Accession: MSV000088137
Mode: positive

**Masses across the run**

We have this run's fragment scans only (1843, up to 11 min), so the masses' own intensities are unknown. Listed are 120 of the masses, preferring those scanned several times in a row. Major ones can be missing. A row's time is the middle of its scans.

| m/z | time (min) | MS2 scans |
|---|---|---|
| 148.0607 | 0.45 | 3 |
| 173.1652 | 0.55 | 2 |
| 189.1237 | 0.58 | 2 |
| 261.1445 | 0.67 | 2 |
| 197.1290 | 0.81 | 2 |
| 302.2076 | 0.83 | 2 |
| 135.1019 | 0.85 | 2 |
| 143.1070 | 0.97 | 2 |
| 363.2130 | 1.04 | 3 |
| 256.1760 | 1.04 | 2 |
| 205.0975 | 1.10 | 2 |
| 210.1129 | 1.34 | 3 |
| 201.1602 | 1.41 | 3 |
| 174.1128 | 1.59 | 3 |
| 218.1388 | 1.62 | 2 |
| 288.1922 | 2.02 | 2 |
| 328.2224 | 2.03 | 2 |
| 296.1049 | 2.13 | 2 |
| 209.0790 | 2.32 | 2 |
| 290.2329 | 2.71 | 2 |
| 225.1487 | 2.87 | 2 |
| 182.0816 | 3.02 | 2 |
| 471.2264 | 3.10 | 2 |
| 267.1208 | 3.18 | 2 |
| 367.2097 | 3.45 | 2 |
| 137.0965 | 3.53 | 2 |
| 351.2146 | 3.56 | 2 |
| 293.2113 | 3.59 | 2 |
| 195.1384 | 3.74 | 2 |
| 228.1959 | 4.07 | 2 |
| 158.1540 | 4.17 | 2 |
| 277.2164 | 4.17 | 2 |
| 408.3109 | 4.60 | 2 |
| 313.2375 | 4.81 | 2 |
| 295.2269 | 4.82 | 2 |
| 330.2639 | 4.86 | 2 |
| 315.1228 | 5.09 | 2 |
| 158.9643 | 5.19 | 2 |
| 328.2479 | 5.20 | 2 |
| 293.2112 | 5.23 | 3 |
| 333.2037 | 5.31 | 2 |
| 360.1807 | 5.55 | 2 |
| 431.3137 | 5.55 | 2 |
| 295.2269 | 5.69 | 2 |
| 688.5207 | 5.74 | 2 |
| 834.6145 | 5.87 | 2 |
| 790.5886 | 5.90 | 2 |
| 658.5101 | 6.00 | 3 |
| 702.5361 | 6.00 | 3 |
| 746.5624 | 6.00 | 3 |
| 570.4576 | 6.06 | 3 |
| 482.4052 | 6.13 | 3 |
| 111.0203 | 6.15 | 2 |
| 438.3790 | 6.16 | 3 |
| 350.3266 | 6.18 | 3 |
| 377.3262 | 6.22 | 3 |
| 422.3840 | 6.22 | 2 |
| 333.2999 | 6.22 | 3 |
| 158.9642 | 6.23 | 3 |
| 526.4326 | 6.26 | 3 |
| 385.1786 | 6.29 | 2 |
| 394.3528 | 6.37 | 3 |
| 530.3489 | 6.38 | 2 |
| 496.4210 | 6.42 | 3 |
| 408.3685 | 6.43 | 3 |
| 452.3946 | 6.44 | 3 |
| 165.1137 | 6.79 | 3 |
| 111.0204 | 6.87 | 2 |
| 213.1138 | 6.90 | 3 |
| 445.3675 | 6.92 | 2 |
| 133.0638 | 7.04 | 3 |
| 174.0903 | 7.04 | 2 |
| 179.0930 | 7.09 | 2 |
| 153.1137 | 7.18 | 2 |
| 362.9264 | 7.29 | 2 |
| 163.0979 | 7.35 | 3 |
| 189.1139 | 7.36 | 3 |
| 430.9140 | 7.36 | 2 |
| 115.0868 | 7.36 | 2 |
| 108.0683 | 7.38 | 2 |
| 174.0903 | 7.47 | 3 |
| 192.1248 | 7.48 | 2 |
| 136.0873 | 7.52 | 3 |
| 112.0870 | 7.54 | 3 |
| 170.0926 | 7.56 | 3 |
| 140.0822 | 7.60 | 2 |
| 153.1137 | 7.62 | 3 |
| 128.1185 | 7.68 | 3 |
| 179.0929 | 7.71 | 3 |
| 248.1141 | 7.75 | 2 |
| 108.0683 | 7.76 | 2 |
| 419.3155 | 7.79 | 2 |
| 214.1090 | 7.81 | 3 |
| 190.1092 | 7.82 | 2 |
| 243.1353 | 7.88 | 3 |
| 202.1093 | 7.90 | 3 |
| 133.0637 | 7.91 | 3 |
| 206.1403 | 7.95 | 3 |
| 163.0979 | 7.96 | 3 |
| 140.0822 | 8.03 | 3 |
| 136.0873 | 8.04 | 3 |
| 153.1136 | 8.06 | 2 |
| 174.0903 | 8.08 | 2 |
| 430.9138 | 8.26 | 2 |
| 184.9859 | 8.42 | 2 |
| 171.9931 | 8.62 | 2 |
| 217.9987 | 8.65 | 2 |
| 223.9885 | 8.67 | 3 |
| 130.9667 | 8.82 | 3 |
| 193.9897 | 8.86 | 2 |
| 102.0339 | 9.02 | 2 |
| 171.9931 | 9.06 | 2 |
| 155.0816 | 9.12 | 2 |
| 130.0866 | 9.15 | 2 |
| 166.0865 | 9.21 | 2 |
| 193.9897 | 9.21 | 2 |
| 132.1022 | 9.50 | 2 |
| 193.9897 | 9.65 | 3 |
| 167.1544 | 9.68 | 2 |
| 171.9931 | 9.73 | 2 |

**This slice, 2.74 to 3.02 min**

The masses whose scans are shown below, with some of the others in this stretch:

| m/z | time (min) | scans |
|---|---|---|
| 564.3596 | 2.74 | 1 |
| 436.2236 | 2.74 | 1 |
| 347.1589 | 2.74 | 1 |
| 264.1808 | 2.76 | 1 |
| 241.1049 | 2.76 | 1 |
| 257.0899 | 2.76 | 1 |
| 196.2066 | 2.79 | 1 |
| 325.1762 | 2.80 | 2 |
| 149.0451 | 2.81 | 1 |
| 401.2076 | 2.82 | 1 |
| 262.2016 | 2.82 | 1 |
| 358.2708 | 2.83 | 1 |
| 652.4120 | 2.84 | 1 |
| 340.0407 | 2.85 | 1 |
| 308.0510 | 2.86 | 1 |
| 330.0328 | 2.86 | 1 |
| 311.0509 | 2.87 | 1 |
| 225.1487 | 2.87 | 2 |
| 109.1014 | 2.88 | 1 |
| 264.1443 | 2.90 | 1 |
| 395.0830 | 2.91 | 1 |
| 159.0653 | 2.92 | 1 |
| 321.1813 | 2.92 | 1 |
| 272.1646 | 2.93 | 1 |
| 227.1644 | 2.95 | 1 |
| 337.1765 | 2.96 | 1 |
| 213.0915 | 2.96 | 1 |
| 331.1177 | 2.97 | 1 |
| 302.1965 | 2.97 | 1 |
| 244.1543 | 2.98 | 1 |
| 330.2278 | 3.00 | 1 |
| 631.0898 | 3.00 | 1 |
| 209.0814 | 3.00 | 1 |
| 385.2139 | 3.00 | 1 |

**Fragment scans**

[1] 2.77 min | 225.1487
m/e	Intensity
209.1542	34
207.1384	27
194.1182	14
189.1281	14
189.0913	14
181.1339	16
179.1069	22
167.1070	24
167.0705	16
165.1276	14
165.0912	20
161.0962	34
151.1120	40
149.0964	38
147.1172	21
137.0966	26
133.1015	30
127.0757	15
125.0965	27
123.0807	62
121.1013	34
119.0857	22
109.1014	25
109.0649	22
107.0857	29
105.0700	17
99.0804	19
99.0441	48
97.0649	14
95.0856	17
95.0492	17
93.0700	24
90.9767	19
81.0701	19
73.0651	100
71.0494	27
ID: The ion is best explained as C13H21O3+.
Fragment ions:
71.0494 C4H7O+
73.0651 C4H9O+
81.0701 C6H9+
93.0700 C7H9+
95.0492 C6H7O+
95.0856 C7H11+
97.0649 C6H9O+
99.0441 C5H7O2+
99.0804 C6H11O+
105.0700 C8H9+
107.0857 C8H11+
109.0649 C7H9O+
109.1014 C8H13+
119.0857 C9H11+
121.1013 C9H13+
123.0807 C8H11O+
125.0965 C8H13O+
127.0757 C7H11O2+ (C6H10O lost)
133.1015 C10H13+ (C3H8O3 lost)
137.0966 C9H13O+ (C4H8O2 lost)
147.1172 C11H15+ (C2H6O3 lost)
149.0964 C10H13O+ (C3H8O2 lost)
151.1120 C10H15O+ (C3H6O2 lost)
161.0962 C11H13O+
165.0912 C10H13O2+ (C3H8O lost)
165.1276 C11H17O+ (C2H4O2 lost)
167.0705 C9H11O3+ (C4H10 lost)
167.1070 C10H15O2+ (C3H6O lost)
179.1069 C11H15O2+ (C2H6O lost)
189.1281 C13H17O+ (2 H2O lost)
207.1384 C13H19O2+ (H2O lost)

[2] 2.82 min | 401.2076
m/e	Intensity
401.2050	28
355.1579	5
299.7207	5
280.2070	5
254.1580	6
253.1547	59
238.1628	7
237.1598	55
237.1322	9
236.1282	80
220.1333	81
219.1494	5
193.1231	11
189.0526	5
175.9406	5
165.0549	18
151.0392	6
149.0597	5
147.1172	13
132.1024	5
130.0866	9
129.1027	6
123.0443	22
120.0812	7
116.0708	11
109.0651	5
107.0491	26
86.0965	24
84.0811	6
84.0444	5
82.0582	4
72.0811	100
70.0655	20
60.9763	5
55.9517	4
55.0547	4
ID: Likely formula C22H28N2O5 ([M+H]+, ion C22H29N2O5+). Likely class: Phenols.
Possible structures for C22H28N2O5 [M+H]+ (probability):
O=C(CCc1ccc(O)cc1)NCCCCNC(=O)CCc1ccc(O)c(O)c1 (in silico): 21%
something else: 79%
Fragment ions:
55.0547 C4H7+
70.0655 C4H8N+
72.0811 C4H10N+
84.0444 C4H6NO+
84.0811 C5H10N+
86.0965 C5H12N+
107.0491 C7H7O+
109.0651 C7H9O+
116.0708 C5H10NO2+
120.0812 C8H10N+
123.0443 C7H7O2+
129.1027 C6H13N2O+
130.0866 C6H12NO2+
132.1024 C6H14NO2+
147.1172 C11H15+
149.0597 C9H9O2+
151.0392 C8H7O3+
165.0549 C9H9O3+
193.1231 C12H17O2+
219.1494 C13H19N2O+
220.1333 C13H18NO2+
236.1282 C13H18NO3+
237.1598 C13H21N2O2+
253.1547 C13H21N2O3+
280.2070 C20H26N+
401.2050 C22H29N2O5+ (precursor)

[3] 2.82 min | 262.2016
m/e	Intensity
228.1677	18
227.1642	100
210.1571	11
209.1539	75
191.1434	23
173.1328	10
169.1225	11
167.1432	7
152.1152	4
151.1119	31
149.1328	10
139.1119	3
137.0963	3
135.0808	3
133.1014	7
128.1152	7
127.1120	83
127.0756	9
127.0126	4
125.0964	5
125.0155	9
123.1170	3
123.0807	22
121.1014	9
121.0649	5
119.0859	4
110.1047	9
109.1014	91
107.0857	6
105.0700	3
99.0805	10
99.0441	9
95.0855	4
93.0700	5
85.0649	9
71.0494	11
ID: Likely formula C13H24O4 ([M+NH4]+, ion C13H28NO4+).
Possible structures for C13H24O4 [M+NH4]+ (probability):
CC(=O)CCC(O)C1(C)CCC(C(C)(C)O)O1: 11%
something else: 89%
Fragment ions:
71.0494 C4H7O+
85.0649 C5H9O+
93.0700 C7H9+
95.0855 C7H11+
99.0441 C5H7O2+
99.0805 C6H11O+
107.0857 C8H11+
109.1014 C8H13+
121.0649 C8H9O+
121.1014 C9H13+
123.0807 C8H11O+
125.0964 C8H13O+
127.0756 C7H11O2+
127.1120 C8H15O+
133.1014 C10H13+
149.1328 C11H17+
151.1119 C10H15O+
167.1432 C11H19O+
169.1225 C10H17O2+
173.1328 C13H17+
191.1434 C13H19O+
209.1539 C13H21O2+ (2 H2O + NH3 lost)
227.1642 C13H23O3+ (H2O + NH3 lost)

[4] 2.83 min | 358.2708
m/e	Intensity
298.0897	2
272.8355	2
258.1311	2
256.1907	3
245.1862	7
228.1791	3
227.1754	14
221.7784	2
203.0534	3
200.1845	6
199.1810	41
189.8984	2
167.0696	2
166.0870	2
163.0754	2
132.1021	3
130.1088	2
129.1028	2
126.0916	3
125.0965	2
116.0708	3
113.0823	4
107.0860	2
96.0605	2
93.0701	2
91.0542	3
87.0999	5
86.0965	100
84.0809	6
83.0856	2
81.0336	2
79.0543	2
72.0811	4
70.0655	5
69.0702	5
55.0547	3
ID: Likely formula C18H35N3O4 ([M+H]+, ion C18H36N3O4+).
Possible structures for C18H35N3O4 [M+H]+ (probability):
Leu-leu-leu, CC(C)CC(N)C(=O)NC(CC(C)C)C(=O)NC(CC(C)C)C(=O)O: 15%
Ile-Ile-Ile, CCC(C)C(N)C(=O)NC(C(=O)NC(C(=O)O)C(C)CC)C(C)CC: 4%
something else: 81%
Fragment ions:
69.0702 C5H9+
70.0655 C4H8N+
84.0809 C5H10N+
86.0965 C5H12N+
199.1810 C11H23N2O+
227.1754 C12H23N2O2+
245.1862 C12H25N2O3+

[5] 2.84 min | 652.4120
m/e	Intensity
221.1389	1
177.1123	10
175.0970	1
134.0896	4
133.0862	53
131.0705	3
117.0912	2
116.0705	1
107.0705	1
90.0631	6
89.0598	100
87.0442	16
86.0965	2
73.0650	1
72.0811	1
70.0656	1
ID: Level 3: C28H58O15 | [M+NH4]+ | HO-PEG14-OH or isomer | OCCOCCOCCOCCOCCOCCOCCOCCOCCOCCOCCOCCOCCOCCO.
Fragment ions:
73.0650 C4H9O+
87.0442 C4H7O2+
89.0598 C4H9O2+
117.0912 C6H13O2+
131.0705 C6H11O3+
133.0862 C6H13O3+
175.0970 C8H15O4+
177.1123 C8H17O4+
221.1389 C10H21O5+

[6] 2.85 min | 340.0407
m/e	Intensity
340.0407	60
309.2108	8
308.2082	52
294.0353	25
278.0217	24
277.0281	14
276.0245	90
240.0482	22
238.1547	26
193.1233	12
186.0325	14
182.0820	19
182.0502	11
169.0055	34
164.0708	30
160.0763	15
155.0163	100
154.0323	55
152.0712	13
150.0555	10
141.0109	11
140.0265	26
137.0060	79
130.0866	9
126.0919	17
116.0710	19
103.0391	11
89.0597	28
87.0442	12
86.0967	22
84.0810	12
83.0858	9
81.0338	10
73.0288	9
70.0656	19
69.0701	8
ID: Likely formula C15H14ClNO4S ([M+H]+, ion C15H15ClNO4S+).
Fragment ions:
69.0701 C5H9+
70.0656 C4H8N+
73.0288 C3H5O2+
81.0338 C5H5O+
83.0858 C6H11+
84.0810 C5H10N+
87.0442 C4H7O2+
103.0391 C4H7O3+
116.0710 C5H10NO2+
126.0919 C7H12NO+
137.0060 C7H5OS+
140.0265 C7H7ClN+
141.0109 C7H6ClO+
150.0555 C8H8NO2+
152.0712 C8H10NO2+
154.0323 C7H8NOS+
155.0163 C7H7O2S+
160.0763 C10H10NO+
164.0708 C9H10NO2+
169.0055 C8H6ClO2+
182.0502 C10H11ClO+•
182.0820 C9H12NO3+
186.0325 C8H9ClNO2+
240.0482 C14H10NOS+
276.0245 C14H11ClNOS+ (CH2O2 + H2O lost)
278.0217 C13H9ClNO4+ (C2H6S lost)
294.0353 C14H13ClNO2S+ (CH2O2 lost)
340.0407 C15H15ClNO4S+ (precursor)

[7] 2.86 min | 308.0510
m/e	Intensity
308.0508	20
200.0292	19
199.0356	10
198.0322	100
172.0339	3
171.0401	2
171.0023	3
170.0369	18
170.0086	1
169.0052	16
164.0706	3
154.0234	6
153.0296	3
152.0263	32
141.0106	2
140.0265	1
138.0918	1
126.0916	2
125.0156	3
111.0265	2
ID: Clopidogrel carboxylic acid, C15H14ClNO2S, [M+H]+, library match (level 2). SMILES O=C(O)C(c1ccccc1Cl)N1CCc2sccc2C1. Compound class: Organic acids and derivatives > Carboxylic acids and derivatives.
Fragment ions:
111.0265 C6H7S+
125.0156 C7H6Cl+ chlorobenzyl
140.0265 C7H7ClN+
141.0106 C7H6ClO+
152.0263 C8H7ClN+
169.0052 C8H6ClO2+ (piece *C(C(=O)O)c1ccccc1Cl)
170.0369 C8H9ClNO+
198.0322 C9H9ClNO2+
308.0508 C15H15ClNO2S+ (precursor)

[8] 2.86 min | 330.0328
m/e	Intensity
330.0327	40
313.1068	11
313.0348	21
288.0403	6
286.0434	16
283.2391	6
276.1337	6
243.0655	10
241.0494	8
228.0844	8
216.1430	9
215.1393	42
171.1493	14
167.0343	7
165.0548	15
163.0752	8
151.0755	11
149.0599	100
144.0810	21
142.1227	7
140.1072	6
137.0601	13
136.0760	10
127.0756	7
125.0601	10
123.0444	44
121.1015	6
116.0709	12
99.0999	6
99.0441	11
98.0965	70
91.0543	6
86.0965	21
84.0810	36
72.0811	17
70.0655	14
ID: Elutes with scan 7, and the two masses fit one molecule, C15H14ClNO2S, as [M+H]+ there and [M+Na]+ here. C15H14ClNO2S, seen as [M+Na]+; assigned to Clopidogrel carboxylic acid, O=C(O)C(c1ccccc1Cl)N1CCc2sccc2C1. Likely class: Carboxylic acids and derivatives. Another ion of the same compound would help confirm this.
Fragment ions:
70.0655 C4H8N+
72.0811 C4H10N+
84.0810 C5H10N+
91.0543 C7H7+ benzyl/tropylium
99.0441 C5H7O2+
116.0709 C5H10NO2+
121.1015 C9H13+
123.0444 C7H7O2+
125.0601 C7H9O2+
127.0756 C7H11O2+
136.0760 C8H10NO+
137.0601 C8H9O2+
144.0810 C10H10N+
149.0599 C9H9O2+
151.0755 C9H11O2+
163.0752 C10H11O2+
228.0844 C14H14NS+
286.0434 C14H14ClNNaS+ (CO2 lost)
330.0327 C15H14ClNNaO2S+ (precursor)

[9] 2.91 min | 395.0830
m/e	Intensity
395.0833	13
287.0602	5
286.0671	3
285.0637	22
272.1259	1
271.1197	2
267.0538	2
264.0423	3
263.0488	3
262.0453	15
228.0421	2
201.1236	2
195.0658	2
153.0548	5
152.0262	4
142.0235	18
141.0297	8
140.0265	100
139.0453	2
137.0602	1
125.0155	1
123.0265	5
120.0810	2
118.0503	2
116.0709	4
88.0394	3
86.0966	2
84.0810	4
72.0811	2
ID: Likely formula C18H19ClN2O4S ([M+H]+, ion C18H20ClN2O4S+).
Possible structures for C18H19ClN2O4S [M+H]+ (probability):
O=C(O)C(CO)NC(=O)C(c1ccccc1Cl)N1CCc2sccc2C1 (in silico): 20%
something else: 80%
Fragment ions:
123.0265 C7H7S+
140.0265 C7H7ClN+
153.0548 C8H9O3+
262.0453 C14H13ClNS+
285.0637 C12H14ClN2O4+
395.0833 C18H20ClN2O4S+ (precursor)

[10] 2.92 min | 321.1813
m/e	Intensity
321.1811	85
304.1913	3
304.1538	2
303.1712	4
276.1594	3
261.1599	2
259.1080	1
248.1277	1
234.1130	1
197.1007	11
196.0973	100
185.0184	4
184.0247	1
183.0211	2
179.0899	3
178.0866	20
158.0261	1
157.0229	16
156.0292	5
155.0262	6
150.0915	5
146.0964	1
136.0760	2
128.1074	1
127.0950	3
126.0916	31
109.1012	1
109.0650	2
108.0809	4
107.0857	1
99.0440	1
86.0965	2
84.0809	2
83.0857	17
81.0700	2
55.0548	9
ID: Tentative composition C17H25N2O4+.
Fragment ions:
55.0548 C4H7+
83.0857 C6H11+
126.0916 C7H12NO+
150.0915 C9H12NO+
156.0292 C6H6NO4+
178.0866 C10H12NO2+
196.0973 C10H14NO3+
321.1811 C17H25N2O4+ (precursor)

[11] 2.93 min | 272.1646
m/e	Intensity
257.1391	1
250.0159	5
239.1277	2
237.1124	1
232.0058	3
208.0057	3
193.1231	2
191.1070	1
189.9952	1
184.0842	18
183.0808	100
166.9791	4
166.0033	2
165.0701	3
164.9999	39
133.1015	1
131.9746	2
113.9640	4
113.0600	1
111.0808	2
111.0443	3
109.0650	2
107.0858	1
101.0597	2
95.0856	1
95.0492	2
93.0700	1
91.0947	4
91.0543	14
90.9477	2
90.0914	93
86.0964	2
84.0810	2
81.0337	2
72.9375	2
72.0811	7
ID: Likely formula C17H21NO2 ([M+H]+, ion C17H22NO2+). Likely class: Benzene and substituted derivatives.
Possible structures for C17H21NO2 [M+H]+ (probability):
CN(C)CCOC(c1ccccc1)c1ccccc1O (in silico): 17%
something else: 83%
Fragment ions:
72.0811 C4H10N+
90.0914 C4H12NO+
91.0543 C7H7+
183.0808 C13H11O+ (C4H11NO lost)

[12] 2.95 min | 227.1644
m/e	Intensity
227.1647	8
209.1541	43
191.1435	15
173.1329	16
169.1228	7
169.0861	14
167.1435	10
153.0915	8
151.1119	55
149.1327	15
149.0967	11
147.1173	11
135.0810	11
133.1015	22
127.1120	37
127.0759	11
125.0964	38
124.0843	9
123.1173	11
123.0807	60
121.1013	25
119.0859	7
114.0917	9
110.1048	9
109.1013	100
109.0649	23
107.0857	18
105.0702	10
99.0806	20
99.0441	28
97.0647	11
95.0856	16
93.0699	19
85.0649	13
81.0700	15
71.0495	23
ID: Likely formula C13H22O3 ([M+H]+, ion C13H23O3+).
Possible structures for C13H22O3 [M+H]+ (probability):
6,6-dimethyl-2,5,10-undecanetrione, CC(=O)CCCC(C)(C)C(=O)CCC(C)=O: 19%
something else: 81%
Fragment ions:
71.0495 C4H7O+
81.0700 C6H9+
85.0649 C5H9O+
93.0699 C7H9+
95.0856 C7H11+
97.0647 C6H9O+
99.0441 C5H7O2+
99.0806 C6H11O+
105.0702 C8H9+
107.0857 C8H11+
109.0649 C7H9O+
109.1013 C8H13+
119.0859 C9H11+
121.1013 C9H13+
123.0807 C8H11O+
123.1173 C9H15+
125.0964 C8H13O+
127.0759 C7H11O2+
127.1120 C8H15O+
133.1015 C10H13+
147.1173 C11H15+
149.0967 C10H13O+
149.1327 C11H17+ (C2H6O3 lost)
151.1119 C10H15O+ (C3H8O2 lost)
153.0915 C9H13O2+ (C4H10O lost)
167.1435 C11H19O+ (C2H4O2 lost)
169.0861 C9H13O3+ (C4H10 lost)
169.1228 C10H17O2+ (C3H6O lost)
173.1329 C13H17+ (3 H2O lost)
191.1435 C13H19O+ (2 H2O lost)
209.1541 C13H21O2+ (H2O lost)
227.1647 C13H23O3+ (precursor)

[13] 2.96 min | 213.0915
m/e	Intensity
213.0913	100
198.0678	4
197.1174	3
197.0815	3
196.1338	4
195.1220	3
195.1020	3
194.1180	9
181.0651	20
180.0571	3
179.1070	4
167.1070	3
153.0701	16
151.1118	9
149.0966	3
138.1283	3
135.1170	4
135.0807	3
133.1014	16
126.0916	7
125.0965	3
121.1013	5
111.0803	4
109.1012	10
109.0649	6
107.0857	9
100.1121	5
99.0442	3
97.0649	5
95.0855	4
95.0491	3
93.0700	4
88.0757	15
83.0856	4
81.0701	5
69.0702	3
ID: Tentative composition C14H13O2+.

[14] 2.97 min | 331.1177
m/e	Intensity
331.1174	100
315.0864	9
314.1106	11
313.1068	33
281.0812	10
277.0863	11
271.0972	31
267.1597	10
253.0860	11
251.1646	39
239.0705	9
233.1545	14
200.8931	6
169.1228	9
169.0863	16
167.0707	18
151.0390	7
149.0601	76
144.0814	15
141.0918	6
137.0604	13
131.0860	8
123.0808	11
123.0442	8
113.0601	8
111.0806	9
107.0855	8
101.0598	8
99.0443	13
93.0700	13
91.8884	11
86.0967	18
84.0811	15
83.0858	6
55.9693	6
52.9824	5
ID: Precursor loses H2O to 313.1068, 3 H2O to 277.0863, C2H4O2 to 271.0972. Fragments with one fitting formula: 169.1228 C10H17O2+, 169.0863 C9H13O3+, 167.0707 C9H11O3+, 144.0814 C10H10N+, 131.0860 C10H11+, 123.0808 C8H11O+, 123.0442 C7H7O2+, 113.0601 C6H9O2+, 111.0806 C7H11O+, 107.0855 C8H11+, 101.0598 C5H9O2+, 99.0443 C5H7O2+, 93.0700 C7H9+, 86.0967 C5H12N+, 84.0811 C5H10N+, 83.0858 C6H11+. No confident formula. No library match.

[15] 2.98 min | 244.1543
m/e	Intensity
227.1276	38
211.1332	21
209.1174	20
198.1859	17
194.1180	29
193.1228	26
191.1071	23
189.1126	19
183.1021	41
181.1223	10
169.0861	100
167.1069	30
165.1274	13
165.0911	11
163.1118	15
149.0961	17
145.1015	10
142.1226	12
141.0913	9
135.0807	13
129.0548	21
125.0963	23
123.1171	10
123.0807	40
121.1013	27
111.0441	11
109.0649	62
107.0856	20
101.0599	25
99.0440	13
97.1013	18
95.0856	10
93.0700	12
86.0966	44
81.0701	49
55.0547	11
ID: The ion is C12H22NO4+.
Fragment ions:
55.0547 C4H7+
81.0701 C6H9+
93.0700 C7H9+
95.0856 C7H11+
97.1013 C7H13+
99.0440 C5H7O2+
101.0599 C5H9O2+
107.0856 C8H11+
109.0649 C7H9O+
111.0441 C6H7O2+
121.1013 C9H13+
123.0807 C8H11O+
123.1171 C9H15+
125.0963 C8H13O+
129.0548 C6H9O3+
135.0807 C9H11O+
141.0913 C8H13O2+
145.1015 C11H13+
149.0961 C10H13O+
163.1118 C11H15O+
165.0911 C10H13O2+
165.1274 C11H17O+ (CH5NO3 lost)
167.1069 C10H15O2+ (C2H7NO2 lost)
169.0861 C9H13O3+ (C3H9NO lost)
181.1223 C11H17O2+ (CH5NO2 lost)
183.1021 C10H15O3+ (C2H7NO lost)
189.1126 C9H17O4+ (C3H5N lost)
191.1071 C12H15O2+ (2 H2O + NH3 lost)
194.1180 C11H16NO2+
209.1174 C12H17O3+ (H2O + NH3 lost)
227.1276 C12H19O4+ (NH3 lost)

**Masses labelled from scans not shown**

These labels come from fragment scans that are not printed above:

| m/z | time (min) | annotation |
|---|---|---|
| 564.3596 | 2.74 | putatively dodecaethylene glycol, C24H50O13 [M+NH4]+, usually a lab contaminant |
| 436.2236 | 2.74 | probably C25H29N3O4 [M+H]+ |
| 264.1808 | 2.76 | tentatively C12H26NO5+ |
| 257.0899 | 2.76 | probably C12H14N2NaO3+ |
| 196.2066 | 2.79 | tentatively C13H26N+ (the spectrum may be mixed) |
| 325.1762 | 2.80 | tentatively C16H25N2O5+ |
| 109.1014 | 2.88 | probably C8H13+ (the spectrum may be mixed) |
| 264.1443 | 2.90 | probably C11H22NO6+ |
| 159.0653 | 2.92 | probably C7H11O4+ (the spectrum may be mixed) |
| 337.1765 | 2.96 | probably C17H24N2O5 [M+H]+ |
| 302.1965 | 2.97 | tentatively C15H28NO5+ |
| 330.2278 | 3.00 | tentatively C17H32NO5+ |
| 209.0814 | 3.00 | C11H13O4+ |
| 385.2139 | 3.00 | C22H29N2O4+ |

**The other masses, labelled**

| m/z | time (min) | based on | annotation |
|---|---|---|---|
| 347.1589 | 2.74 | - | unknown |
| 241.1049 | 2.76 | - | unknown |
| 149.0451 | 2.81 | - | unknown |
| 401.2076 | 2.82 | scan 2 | probably C22H28N2O5 [M+H]+ |
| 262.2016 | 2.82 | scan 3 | probably C13H24O4 [M+NH4]+ |
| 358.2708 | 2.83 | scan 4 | probably C18H35N3O4 [M+H]+ |
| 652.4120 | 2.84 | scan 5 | tentatively HO-PEG14-OH or an isomer, C28H58O15 [M+NH4]+, usually a lab contaminant |
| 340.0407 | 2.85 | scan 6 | probably C15H14ClNO4S [M+H]+ |
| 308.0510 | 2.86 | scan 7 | putatively Clopidogrel carboxylic acid, C15H14ClNO2S [M+H]+ |
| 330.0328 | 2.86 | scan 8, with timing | probably [M+Na]+ of the molecule that gives 308.0510 (putatively Clopidogrel carboxylic acid) |
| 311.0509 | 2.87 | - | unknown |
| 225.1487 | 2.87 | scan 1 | C13H21O3+ |
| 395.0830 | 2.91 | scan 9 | probably C18H19ClN2O4S [M+H]+ |
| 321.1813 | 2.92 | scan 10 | tentatively C17H25N2O4+ |
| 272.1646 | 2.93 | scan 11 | probably C17H21NO2 [M+H]+ |
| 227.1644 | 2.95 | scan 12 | probably C13H22O3 [M+H]+ |
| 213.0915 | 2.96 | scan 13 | tentatively C14H13O2+ |
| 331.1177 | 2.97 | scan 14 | unknown |
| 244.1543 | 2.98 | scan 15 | C12H22NO4+ |
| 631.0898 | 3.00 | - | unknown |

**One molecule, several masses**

- At 2.86 min, 2 masses probably come from one molecule, putatively Clopidogrel carboxylic acid (C15H14ClNO2S): 308.0510 [M+H]+ and 330.0328 [M+Na]+.